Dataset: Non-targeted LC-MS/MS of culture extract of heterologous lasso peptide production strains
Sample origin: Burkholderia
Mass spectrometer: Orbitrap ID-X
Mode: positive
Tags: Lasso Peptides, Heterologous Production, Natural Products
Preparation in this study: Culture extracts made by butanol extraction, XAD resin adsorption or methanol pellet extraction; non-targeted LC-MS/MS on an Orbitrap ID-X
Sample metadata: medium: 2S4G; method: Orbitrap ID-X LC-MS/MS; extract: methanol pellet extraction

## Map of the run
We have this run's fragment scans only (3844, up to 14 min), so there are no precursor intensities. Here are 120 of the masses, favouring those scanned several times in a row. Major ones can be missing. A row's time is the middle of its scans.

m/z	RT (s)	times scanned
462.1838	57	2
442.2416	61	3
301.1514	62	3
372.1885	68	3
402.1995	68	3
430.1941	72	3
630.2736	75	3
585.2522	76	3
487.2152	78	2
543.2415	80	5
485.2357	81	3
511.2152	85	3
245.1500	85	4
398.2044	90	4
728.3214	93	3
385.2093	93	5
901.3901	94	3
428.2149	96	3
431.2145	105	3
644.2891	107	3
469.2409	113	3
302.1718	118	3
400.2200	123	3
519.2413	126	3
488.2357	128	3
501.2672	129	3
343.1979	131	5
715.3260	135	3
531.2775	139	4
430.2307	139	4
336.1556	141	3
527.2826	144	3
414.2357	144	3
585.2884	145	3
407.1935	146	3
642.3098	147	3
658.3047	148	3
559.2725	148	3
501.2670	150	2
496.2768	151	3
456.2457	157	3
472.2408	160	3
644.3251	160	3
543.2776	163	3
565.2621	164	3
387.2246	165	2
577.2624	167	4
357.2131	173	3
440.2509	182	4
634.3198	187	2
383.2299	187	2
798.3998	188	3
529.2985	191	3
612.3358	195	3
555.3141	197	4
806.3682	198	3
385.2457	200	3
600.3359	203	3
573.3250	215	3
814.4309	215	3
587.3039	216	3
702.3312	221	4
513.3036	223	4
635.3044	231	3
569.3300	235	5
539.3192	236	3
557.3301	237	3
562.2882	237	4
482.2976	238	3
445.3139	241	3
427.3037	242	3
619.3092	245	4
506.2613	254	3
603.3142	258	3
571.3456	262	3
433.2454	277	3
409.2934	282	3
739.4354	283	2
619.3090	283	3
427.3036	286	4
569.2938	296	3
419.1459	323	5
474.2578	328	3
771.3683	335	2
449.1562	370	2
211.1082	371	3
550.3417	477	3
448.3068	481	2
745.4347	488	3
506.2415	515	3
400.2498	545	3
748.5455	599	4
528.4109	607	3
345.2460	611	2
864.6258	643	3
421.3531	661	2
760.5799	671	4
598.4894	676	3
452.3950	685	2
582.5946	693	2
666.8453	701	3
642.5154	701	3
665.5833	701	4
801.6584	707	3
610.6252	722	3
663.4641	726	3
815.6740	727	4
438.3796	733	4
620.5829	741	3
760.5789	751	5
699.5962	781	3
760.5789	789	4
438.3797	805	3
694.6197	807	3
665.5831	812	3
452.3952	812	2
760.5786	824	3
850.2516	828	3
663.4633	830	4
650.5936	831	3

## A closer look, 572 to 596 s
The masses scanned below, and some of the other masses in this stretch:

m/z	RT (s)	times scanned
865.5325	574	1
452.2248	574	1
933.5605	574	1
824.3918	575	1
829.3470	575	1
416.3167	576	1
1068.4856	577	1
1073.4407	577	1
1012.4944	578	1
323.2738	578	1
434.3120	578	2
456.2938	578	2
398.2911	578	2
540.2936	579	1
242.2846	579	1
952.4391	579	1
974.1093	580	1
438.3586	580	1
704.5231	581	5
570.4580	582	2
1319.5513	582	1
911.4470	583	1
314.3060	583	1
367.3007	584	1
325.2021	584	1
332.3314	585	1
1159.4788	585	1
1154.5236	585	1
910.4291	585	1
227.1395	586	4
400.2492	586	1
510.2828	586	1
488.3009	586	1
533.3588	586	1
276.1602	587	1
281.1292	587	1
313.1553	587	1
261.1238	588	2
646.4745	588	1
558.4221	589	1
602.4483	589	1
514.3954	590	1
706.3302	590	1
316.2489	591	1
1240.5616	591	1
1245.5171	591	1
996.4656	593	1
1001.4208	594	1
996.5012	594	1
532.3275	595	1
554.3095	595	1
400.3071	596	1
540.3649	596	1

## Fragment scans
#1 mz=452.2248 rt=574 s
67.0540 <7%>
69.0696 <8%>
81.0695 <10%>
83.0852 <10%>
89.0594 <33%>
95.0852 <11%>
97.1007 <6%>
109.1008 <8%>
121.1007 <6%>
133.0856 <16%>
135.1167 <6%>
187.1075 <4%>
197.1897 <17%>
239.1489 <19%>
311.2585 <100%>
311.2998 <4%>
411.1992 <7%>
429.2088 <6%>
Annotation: Fragments with one fitting formula: 135.1167 C10H15+, 121.1007 C9H13+, 109.1008 C8H13+, 97.1007 C7H13+, 95.0852 C7H11+, 89.0594 C4H9O2+, 83.0852 C6H11+, 81.0695 C6H9+, 69.0696 C5H9+, 67.0540 C5H7+. Candidate ion formulas, none certain: C21H35NNaO8+, score 0.10.

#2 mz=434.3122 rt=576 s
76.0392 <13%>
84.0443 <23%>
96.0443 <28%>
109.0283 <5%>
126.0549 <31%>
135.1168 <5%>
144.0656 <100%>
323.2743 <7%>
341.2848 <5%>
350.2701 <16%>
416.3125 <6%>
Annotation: Likely formula C22H43NO7 ([M+H]+, ion C22H44NO7+). Confidence 0.97.
Fragment ions:
  76.0392 C2H6NO2+
  84.0443 C4H6NO+
  96.0443 C5H6NO+
  109.0283 C6H5O2+
  126.0549 C6H8NO2+
  135.1168 C10H15+
  144.0656 C6H10NO3+
  350.2701 C21H36NO3+

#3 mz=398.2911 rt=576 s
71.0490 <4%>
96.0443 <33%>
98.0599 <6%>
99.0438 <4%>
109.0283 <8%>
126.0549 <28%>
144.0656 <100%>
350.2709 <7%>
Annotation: Elutes with scan 2, and the two masses fit one molecule, C22H43NO7, as [M+H]+ there and [M+H-2H2O]+ here. The ion is then C22H40NO5+.
Fragment ions:
  71.0490 C4H7O+
  96.0443 C5H6NO+
  98.0599 C5H8NO+
  99.0438 C5H7O2+
  109.0283 C6H5O2+
  126.0549 C6H8NO2+
  144.0656 C6H10NO3+

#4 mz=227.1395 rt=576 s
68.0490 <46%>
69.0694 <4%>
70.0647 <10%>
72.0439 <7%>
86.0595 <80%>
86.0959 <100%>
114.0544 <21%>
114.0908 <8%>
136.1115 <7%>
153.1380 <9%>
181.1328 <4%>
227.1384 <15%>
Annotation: C11H18N2O3, [M+H]+: cyclo(L-Leu-L-4-Hyp) or an isomer (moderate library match). CC(C)CC1NC(=O)C2CC(O)CN2C1=O. Compound class: Organic acids and derivatives > Carboxylic acids and derivatives.
Fragment ions:
  68.0490 C4H6N+
  69.0694 C5H9+
  70.0647 C4H8N+
  72.0439 C3H6NO+
  86.0595 C4H8NO+
  86.0959 C5H12N+
  114.0544 C5H8NO2+
  114.0908 C6H12NO+
  136.1115 C9H14N+ (C2H5NO3 lost)
  153.1380 C9H17N2+ (C2H2O3 lost)
  181.1328 C10H17N2O+ (CH2O2 lost)
  227.1384 C11H19N2O3+ (precursor)

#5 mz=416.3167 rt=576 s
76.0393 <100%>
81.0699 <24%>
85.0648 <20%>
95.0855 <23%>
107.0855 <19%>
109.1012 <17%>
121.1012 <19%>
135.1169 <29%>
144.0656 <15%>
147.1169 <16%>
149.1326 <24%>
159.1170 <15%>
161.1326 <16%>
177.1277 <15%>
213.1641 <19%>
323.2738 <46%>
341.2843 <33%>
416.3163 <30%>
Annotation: The ion is C26H42NO3+. Confidence 1.00. Likely class: Steroids and steroid derivatives.
Fragment ions:
  76.0393 C2H6NO2+
  81.0699 C6H9+
  85.0648 C5H9O+
  95.0855 C7H11+
  107.0855 C8H11+
  109.1012 C8H13+
  121.1012 C9H13+
  135.1169 C10H15+
  144.0656 C6H10NO3+
  147.1169 C11H15+
  149.1326 C11H17+
  159.1170 C12H15+
  161.1326 C12H17+
  177.1277 C12H17O+
  213.1641 C16H21+
  323.2738 C24H35+ (C2H7NO3 lost)
  341.2843 C24H37O+ (C2H5NO2 lost)
  416.3163 C26H42NO3+ (precursor)

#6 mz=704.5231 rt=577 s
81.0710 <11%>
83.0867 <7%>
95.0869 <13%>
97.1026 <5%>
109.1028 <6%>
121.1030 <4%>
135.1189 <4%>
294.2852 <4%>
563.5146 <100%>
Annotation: The ion is C38H75NO8P+. Confidence 0.91. Likely class: Glycerophospholipids.
Fragment ions:
  563.5146 C33H72O4P+

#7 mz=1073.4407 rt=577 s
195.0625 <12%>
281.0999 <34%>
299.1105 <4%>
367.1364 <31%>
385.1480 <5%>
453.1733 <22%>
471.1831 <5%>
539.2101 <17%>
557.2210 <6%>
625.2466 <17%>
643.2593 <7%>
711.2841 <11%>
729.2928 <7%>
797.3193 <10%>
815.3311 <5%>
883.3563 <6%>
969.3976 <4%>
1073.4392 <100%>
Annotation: Likely formula C48H74O25 ([M+Na]+, ion C48H74NaO25+). Confidence 0.91. Likely class: Carboxylic acids and derivatives.
Fragment ions:
  195.0625 C8H12NaO4+
  281.0999 C12H18NaO6+
  299.1105 C12H20NaO7+
  367.1364 C16H24NaO8+
  453.1733 C20H30NaO10+
  471.1831 C20H32NaO11+
  625.2466 C28H42NaO14+
  729.2928 C32H50NaO17+
  797.3193 C36H54NaO18+
  1073.4392 C48H74NaO25+ (precursor)
Structure candidates for C48H74O25 [M+Na]+, most likely first:
  CC(O)CC(=O)OC(C)CC(=O)OC(C)CC(=O)OC(C)CC(=O)OC(C)CC(=O)OC(C)CC(=O)OC(C)CC(=O)OC(C)CC(=O)OC(C)CC(=O)OC(C)CC(=O)OC(C)CC(=O)OC(C)CC(=O)O (in silico) 0.22
  other 0.78

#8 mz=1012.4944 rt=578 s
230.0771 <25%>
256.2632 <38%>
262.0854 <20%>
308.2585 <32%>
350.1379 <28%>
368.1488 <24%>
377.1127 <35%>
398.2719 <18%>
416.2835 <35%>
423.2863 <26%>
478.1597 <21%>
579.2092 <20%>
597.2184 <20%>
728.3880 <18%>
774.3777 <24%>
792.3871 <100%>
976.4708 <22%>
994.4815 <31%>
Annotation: Neutral losses: H2O to 994.4815, 2 H2O to 976.4708.

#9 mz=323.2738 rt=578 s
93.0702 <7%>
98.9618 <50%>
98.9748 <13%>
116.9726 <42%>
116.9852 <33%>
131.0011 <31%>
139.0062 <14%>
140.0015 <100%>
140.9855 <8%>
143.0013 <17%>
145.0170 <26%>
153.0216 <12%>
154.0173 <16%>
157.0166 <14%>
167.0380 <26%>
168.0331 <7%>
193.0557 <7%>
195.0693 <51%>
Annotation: Fragments with one fitting formula: 93.0702 C7H9+.

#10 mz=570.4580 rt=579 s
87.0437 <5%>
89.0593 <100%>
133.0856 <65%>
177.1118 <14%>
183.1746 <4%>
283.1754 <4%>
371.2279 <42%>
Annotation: Likely formula C29H60O9 ([M+NH4]+, ion C29H64NO9+). Confidence 0.96. Likely class: Organooxygen compounds.
Fragment ions:
  87.0437 C4H7O2+
  89.0593 C4H9O2+
  133.0856 C6H13O3+
  177.1118 C8H17O4+
  183.1746 C12H23O+
  283.1754 C12H27O7+
  371.2279 C16H35O9+
Structure candidates for C29H60O9 [M+NH4]+, most likely first:
  CCCCCCCCCCCC(C)OCCOCCOCCOCCOCCOCCOCCOCCO 0.26
  CCCCCCCCCCCCCOCCOCCOCCOCCOCCOCCOCCOCCO 0.14
  CCCCCCCCCCC(CC)OCCOCCOCCOCCOCCOCCOCCOCCO (in silico) 0.04
  CCCCCCC(CCCCCC)OCCOCCOCCOCCOCCOCCOCCOCCO (in silico) 0.03
  other 0.53

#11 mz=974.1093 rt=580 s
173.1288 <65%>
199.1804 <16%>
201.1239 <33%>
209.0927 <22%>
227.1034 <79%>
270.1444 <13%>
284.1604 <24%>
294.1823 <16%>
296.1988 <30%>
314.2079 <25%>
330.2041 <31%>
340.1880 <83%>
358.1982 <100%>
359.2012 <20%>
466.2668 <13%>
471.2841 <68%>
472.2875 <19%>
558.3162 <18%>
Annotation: Fragments with one fitting formula: 173.1288 C8H17N2O2+.

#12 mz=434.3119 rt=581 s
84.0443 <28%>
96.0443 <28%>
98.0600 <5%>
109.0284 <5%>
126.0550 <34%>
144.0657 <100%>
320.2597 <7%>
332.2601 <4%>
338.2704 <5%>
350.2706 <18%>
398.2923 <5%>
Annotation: Likely formula C22H43NO7 ([M+H]+, ion C22H44NO7+). Confidence 0.99. Likely class: Organooxygen compounds.
Fragment ions:
  84.0443 C4H6NO+
  96.0443 C5H6NO+
  98.0600 C5H8NO+
  109.0284 C6H5O2+
  126.0550 C6H8NO2+
  144.0657 C6H10NO3+
  320.2597 C20H34NO2+
  338.2704 C20H36NO3+
Structure candidates for C22H43NO7 [M+H]+, most likely first:
  CCCCCCCCCCCCCC(O)CC(=O)NC1C(O)OC(CO)C(O)C1O (in silico) 0.08
  CCCCCCCCCCCCCC(O)CC(=O)NC(C=O)C(O)C(O)C(O)CO (in silico) 0.07
  other 0.85

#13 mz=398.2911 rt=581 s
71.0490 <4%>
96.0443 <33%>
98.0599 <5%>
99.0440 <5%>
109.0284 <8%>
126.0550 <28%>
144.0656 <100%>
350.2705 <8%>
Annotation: Appears at about the same time as scan 2, and the two masses fit one molecule, C22H43NO7, as [M+H]+ there and [M+H-2H2O]+ here. The ion is then C22H40NO5+.
Fragment ions:
  71.0490 C4H7O+
  96.0443 C5H6NO+
  98.0599 C5H8NO+
  99.0440 C5H7O2+
  109.0284 C6H5O2+
  126.0550 C6H8NO2+
  144.0656 C6H10NO3+
  350.2705 C21H36NO3+ (CH4O2 lost)

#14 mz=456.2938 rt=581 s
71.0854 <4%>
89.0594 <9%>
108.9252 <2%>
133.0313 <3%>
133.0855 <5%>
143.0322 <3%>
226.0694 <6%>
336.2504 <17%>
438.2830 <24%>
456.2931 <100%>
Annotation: Elutes with scan 2, and together they fit one molecule, C22H43NO7, as [M+H]+ there and [M+Na]+ here. The ion is then C22H43NNaO7+.
Fragment ions:
  71.0854 C5H11+
  89.0594 C4H9O2+
  133.0855 C6H13O3+
  143.0322 C4H8NaO4+
  226.0694 C8H13NNaO5+
  336.2504 C18H35NNaO3+
  438.2830 C22H41NNaO6+ (H2O lost)
  456.2931 C22H43NNaO7+ (precursor)

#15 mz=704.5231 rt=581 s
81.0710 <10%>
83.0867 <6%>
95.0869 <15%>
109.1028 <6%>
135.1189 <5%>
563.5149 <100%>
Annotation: The ion is C38H75NO8P+. Confidence 0.91. Likely class: Glycerophospholipids.
Fragment ions:
  563.5149 C33H72O4P+

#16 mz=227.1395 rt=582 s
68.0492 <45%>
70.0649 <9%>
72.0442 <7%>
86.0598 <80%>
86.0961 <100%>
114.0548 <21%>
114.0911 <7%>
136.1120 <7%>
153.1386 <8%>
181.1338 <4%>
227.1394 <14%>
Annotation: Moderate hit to cyclo(L-Leu-L-4-Hyp), CC(C)CC1NC(=O)C2CC(O)CN2C1=O; C11H18N2O3 as [M+H]+. The formula is firmer than the structure. (Carboxylic acids and derivatives).
Fragment ions:
  68.0492 C4H6N+
  70.0649 C4H8N+
  72.0442 C3H6NO+
  86.0598 C4H8NO+
  86.0961 C5H12N+
  114.0548 C5H8NO2+
  114.0911 C6H12NO+
  136.1120 C9H14N+ (C2H5NO3 lost)
  153.1386 C9H17N2+ (C2H2O3 lost)
  181.1338 C10H17N2O+ (CH2O2 lost)
  227.1394 C11H19N2O3+ (precursor)

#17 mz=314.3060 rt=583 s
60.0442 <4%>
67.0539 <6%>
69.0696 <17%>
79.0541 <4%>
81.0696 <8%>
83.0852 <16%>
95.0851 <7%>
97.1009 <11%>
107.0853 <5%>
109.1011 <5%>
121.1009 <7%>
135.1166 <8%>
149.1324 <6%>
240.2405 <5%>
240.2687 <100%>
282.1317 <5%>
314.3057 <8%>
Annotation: Likely formula C19H39NO2 ([M+H]+, ion C19H40NO2+). Confidence 0.94.
Fragment ions:
  60.0442 C2H6NO+
  67.0539 C5H7+
  69.0696 C5H9+
  79.0541 C6H7+
  81.0696 C6H9+
  83.0852 C6H11+
  95.0851 C7H11+
  97.1009 C7H13+
  107.0853 C8H11+
  109.1011 C8H13+
  121.1009 C9H13+
  135.1166 C10H15+
  149.1324 C11H17+
  240.2687 C16H34N+ (C3H6O2 lost)
  314.3057 C19H40NO2+ (precursor)

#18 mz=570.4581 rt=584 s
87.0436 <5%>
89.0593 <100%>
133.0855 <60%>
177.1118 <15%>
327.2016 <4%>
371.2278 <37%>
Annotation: Likely formula C29H60O9 ([M+NH4]+, ion C29H64NO9+). Confidence 0.96. Likely class: Organooxygen compounds.
Fragment ions:
  87.0436 C4H7O2+
  89.0593 C4H9O2+
  133.0855 C6H13O3+
  177.1118 C8H17O4+
  327.2016 C14H31O8+
  371.2278 C16H35O9+
Structure candidates for C29H60O9 [M+NH4]+, most likely first:
  CCCCCCCCCCCC(C)OCCOCCOCCOCCOCCOCCOCCOCCO 0.26
  CCCCCCCCCCCCCOCCOCCOCCOCCOCCOCCOCCOCCO 0.14
  CCCCCCCCCCC(CC)OCCOCCOCCOCCOCCOCCOCCOCCO (in silico) 0.04
  CCCCCCC(CCCCCC)OCCOCCOCCOCCOCCOCCOCCOCCO (in silico) 0.03
  other 0.53

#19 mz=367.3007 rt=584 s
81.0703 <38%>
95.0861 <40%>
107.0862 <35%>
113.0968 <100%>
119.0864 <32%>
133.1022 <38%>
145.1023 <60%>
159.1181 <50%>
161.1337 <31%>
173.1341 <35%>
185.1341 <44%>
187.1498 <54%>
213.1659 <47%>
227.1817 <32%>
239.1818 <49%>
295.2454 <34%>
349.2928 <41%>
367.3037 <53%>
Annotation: Fragments with one fitting formula: 107.0862 C8H11+, 95.0861 C7H11+, 81.0703 C6H9+.

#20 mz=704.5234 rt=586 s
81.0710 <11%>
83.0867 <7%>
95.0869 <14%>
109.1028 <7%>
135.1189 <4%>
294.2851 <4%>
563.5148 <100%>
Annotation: The ion is C38H75NO8P+. Confidence 0.91. Likely class: Glycerophospholipids.
Fragment ions:
  563.5148 C33H72O4P+

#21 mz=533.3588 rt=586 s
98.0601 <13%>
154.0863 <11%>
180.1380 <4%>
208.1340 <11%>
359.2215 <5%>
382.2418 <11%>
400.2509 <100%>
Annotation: Fragments with one fitting formula: 154.0863 C8H12NO2+, 98.0601 C5H8NO+. Candidate ion formulas, none certain: C30H49N2O6+, score 0.37.

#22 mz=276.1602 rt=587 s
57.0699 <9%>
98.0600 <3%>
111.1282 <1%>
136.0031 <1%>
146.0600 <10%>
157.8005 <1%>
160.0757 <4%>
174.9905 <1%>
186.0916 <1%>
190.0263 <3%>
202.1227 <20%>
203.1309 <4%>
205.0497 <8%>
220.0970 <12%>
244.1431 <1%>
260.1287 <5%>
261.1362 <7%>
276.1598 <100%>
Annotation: Likely formula C16H21NO3 ([M+H]+, ion C16H22NO3+). Confidence 0.91.
Fragment ions:
  57.0699 C4H9+
  98.0600 C5H8NO+
  146.0600 C9H8NO+
  160.0757 C10H10NO+
  186.0916 C12H12NO+ (C4H10O2 lost)
  202.1227 C13H16NO+ (C3H6O2 lost)
  203.1309 C13H17NO+•
  220.0970 C12H14NO3+ (C4H8 lost)
  260.1287 C15H18NO3+ (CH4 lost)
  261.1362 C15H19NO3+•
  276.1598 C16H22NO3+ (precursor)

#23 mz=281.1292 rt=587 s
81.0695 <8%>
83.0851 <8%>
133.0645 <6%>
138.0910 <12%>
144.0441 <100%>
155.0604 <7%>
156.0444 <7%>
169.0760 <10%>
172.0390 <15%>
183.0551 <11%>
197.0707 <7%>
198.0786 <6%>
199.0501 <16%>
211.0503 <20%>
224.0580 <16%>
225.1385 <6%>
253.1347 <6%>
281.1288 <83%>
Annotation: Likely formula C17H16N2O2 ([M+H]+, ion C17H17N2O2+). Confidence 0.82.
Fragment ions:
  81.0695 C6H9+
  83.0851 C6H11+
  133.0645 C9H9O+
  138.0910 C8H12NO+
  144.0441 C9H6NO+
  155.0604 C10H7N2+
  156.0444 C10H6NO+
  169.0760 C11H9N2+
  172.0390 C10H6NO2+
  183.0551 C11H7N2O+ (C6H10O lost)
  197.0707 C12H9N2O+ (C5H8O lost)
  199.0501 C11H7N2O2+ (C6H10 lost)
  211.0503 C12H7N2O2+ (C5H10 lost)
  224.0580 C13H8N2O2+•
  225.1385 C15H17N2+ (C2O2 lost)
  281.1288 C17H17N2O2+ (precursor)

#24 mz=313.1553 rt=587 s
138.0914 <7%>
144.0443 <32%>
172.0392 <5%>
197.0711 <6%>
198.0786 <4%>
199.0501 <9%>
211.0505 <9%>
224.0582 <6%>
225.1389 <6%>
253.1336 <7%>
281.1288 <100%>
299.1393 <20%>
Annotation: Likely formula C18H20N2O3 ([M+H]+, ion C18H21N2O3+). Confidence 0.93.
Fragment ions:
  138.0914 C8H12NO+
  144.0443 C9H6NO+
  172.0392 C10H6NO2+
  197.0711 C12H9N2O+
  199.0501 C11H7N2O2+
  211.0505 C12H7N2O2+
  225.1389 C15H17N2+ (C3H4O3 lost)
  253.1336 C16H17N2O+ (C2H4O2 lost)
  281.1288 C17H17N2O2+ (CH4O lost)
  299.1393 C17H19N2O3+ (CH2 lost)
Structure candidates for C18H20N2O3 [M+H]+, most likely first:
  CCCCCc1nc(C(=O)OC)c(-c2c[nH]c3ccccc23)o1 (in silico) 0.13
  COC(=O)c1nc(CCC(C)C)oc1-c1c[nH]c2ccccc12 (in silico) 0.06
  other 0.81

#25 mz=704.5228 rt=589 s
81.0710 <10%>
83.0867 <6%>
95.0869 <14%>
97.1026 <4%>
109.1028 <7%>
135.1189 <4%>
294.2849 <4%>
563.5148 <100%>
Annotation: The ion is C38H75NO8P+. Confidence 0.91. Likely class: Glycerophospholipids.
Fragment ions:
  563.5148 C33H72O4P+

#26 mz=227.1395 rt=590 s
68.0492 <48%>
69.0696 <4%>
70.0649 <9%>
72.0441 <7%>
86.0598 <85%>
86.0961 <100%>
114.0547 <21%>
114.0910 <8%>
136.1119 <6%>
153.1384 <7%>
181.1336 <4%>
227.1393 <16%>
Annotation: [M+H]+ of cyclo(L-Leu-L-4-Hyp) (C11H18N2O3); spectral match. N1C(=O)C2CC(O)CN2C(=O)C1CC(C)C Isomers are not excluded. (Organic acids and derivatives / Carboxylic acids and derivatives).
Fragment ions:
  68.0492 C4H6N+
  69.0696 C5H9+
  70.0649 C4H8N+
  72.0441 C3H6NO+
  86.0598 C4H8NO+
  86.0961 C5H12N+
  114.0547 C5H8NO2+
  114.0910 C6H12NO+
  136.1119 C9H14N+ (C2H5NO3 lost)
  153.1384 C9H17N2+ (C2H2O3 lost)
  181.1336 C10H17N2O+ (CH2O2 lost)
  227.1393 C11H19N2O3+ (precursor)

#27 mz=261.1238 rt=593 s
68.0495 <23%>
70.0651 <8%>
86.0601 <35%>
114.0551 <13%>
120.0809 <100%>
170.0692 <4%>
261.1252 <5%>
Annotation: Likely formula C14H16N2O3 ([M+H]+, ion C14H17N2O3+). Confidence 0.92. Likely class: Carboxylic acids and derivatives.
Fragment ions:
  68.0495 C4H6N+
  70.0651 C4H8N+
  86.0601 C4H8NO+
  114.0551 C5H8NO2+
  120.0809 C8H10N+
  261.1252 C14H17N2O3+ (precursor)

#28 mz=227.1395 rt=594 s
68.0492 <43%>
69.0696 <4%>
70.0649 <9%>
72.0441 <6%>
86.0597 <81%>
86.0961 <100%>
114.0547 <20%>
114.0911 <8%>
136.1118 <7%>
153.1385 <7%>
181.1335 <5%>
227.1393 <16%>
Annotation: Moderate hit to cyclo(L-Leu-L-4-Hyp), CC(C)CC1NC(=O)C2CC(O)CN2C1=O; C11H18N2O3 as [M+H]+. The formula is firmer than the structure. Belongs to Organic acids and derivatives > Carboxylic acids and derivatives.
Fragment ions:
  68.0492 C4H6N+
  69.0696 C5H9+
  70.0649 C4H8N+
  72.0441 C3H6NO+
  86.0597 C4H8NO+
  86.0961 C5H12N+
  114.0547 C5H8NO2+
  114.0911 C6H12NO+
  136.1118 C9H14N+ (C2H5NO3 lost)
  153.1385 C9H17N2+ (C2H2O3 lost)
  181.1335 C10H17N2O+ (CH2O2 lost)
  227.1393 C11H19N2O3+ (precursor)

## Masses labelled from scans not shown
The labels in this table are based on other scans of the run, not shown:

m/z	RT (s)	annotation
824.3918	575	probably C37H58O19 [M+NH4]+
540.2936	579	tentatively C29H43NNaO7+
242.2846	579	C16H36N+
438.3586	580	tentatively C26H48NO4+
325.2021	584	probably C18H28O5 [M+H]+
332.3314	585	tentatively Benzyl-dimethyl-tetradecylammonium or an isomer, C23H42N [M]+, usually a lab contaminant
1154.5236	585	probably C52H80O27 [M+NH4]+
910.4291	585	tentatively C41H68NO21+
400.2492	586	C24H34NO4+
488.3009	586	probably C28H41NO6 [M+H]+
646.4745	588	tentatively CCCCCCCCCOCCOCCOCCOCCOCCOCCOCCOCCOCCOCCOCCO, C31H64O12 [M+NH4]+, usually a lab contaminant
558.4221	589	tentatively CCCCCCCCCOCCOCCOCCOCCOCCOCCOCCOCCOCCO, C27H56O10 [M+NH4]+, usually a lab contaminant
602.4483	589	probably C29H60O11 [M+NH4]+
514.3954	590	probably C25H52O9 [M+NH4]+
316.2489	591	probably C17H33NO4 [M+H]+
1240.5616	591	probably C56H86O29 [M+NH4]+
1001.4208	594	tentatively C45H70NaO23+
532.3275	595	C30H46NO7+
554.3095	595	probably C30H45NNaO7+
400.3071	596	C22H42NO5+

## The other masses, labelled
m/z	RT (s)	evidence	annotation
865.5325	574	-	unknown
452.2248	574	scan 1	unknown
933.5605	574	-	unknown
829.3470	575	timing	probably [M+Na]+ of the molecule that gives 824.3918 (C37H58O19)
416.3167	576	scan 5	C26H42NO3+
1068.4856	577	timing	probably [M+NH4]+ of the molecule that gives 1073.4407 (C48H74O25)
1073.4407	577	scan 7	probably C48H74O25 [M+Na]+
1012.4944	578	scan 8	unknown
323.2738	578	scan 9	unknown
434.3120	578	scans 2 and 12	probably C22H43NO7 [M+H]+
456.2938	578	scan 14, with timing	probably [M+Na]+ of the molecule that gives 434.3120 (C22H43NO7)
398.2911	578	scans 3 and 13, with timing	probably [M+H-2H2O]+ of the molecule that gives 434.3120 (C22H43NO7)
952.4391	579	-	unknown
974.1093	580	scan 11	unknown
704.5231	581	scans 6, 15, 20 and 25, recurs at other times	C38H75NO8P+ (perhaps background, or a peak's tail)
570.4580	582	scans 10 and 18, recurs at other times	probably C29H60O9 [M+NH4]+ (perhaps background, or a peak's tail)
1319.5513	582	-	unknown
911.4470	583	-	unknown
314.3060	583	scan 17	probably C19H39NO2 [M+H]+
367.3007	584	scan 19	unknown
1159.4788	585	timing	probably [M+Na]+ of the molecule that gives 1154.5236 (C52H80O27)
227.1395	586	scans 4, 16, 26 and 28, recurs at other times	putatively cyclo(L-Leu-L-4-Hyp) or an isomer, C11H18N2O3 [M+H]+ (perhaps background, or a peak's tail)
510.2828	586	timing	probably [M+Na]+ of the molecule that gives 488.3009 (C28H41NO6)
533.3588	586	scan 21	unknown
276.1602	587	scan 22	probably C16H21NO3 [M+H]+
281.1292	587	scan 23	probably C17H16N2O2 [M+H]+
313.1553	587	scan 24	probably C18H20N2O3 [M+H]+
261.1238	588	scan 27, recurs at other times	probably C14H16N2O3 [M+H]+ (perhaps background, or a peak's tail)
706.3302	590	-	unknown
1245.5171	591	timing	probably [M+Na]+ of the molecule that gives 1240.5616 (C56H86O29)
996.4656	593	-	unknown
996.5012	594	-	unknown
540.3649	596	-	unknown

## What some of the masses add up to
- At 575 s, 2 masses probably come from one molecule, C37H58O19: 824.3918 [M+NH4]+ and 829.3470 [M+Na]+.
- At 577 s, 2 masses probably come from one molecule, C48H74O25: 1073.4407 [M+Na]+ and 1068.4856 [M+NH4]+.
- At 578 s, 3 masses probably come from one molecule, C22H43NO7: 434.3120 [M+H]+, 456.2938 [M+Na]+ and 398.2911 [M+H-2H2O]+.
- At 585 s, 2 masses probably come from one molecule, C52H80O27: 1154.5236 [M+NH4]+ and 1159.4788 [M+Na]+.
- At 586 s, 2 masses probably come from one molecule, C28H41NO6: 488.3009 [M+H]+ and 510.2828 [M+Na]+.
- At 591 s, 2 masses probably come from one molecule, C56H86O29: 1240.5616 [M+NH4]+ and 1245.5171 [M+Na]+.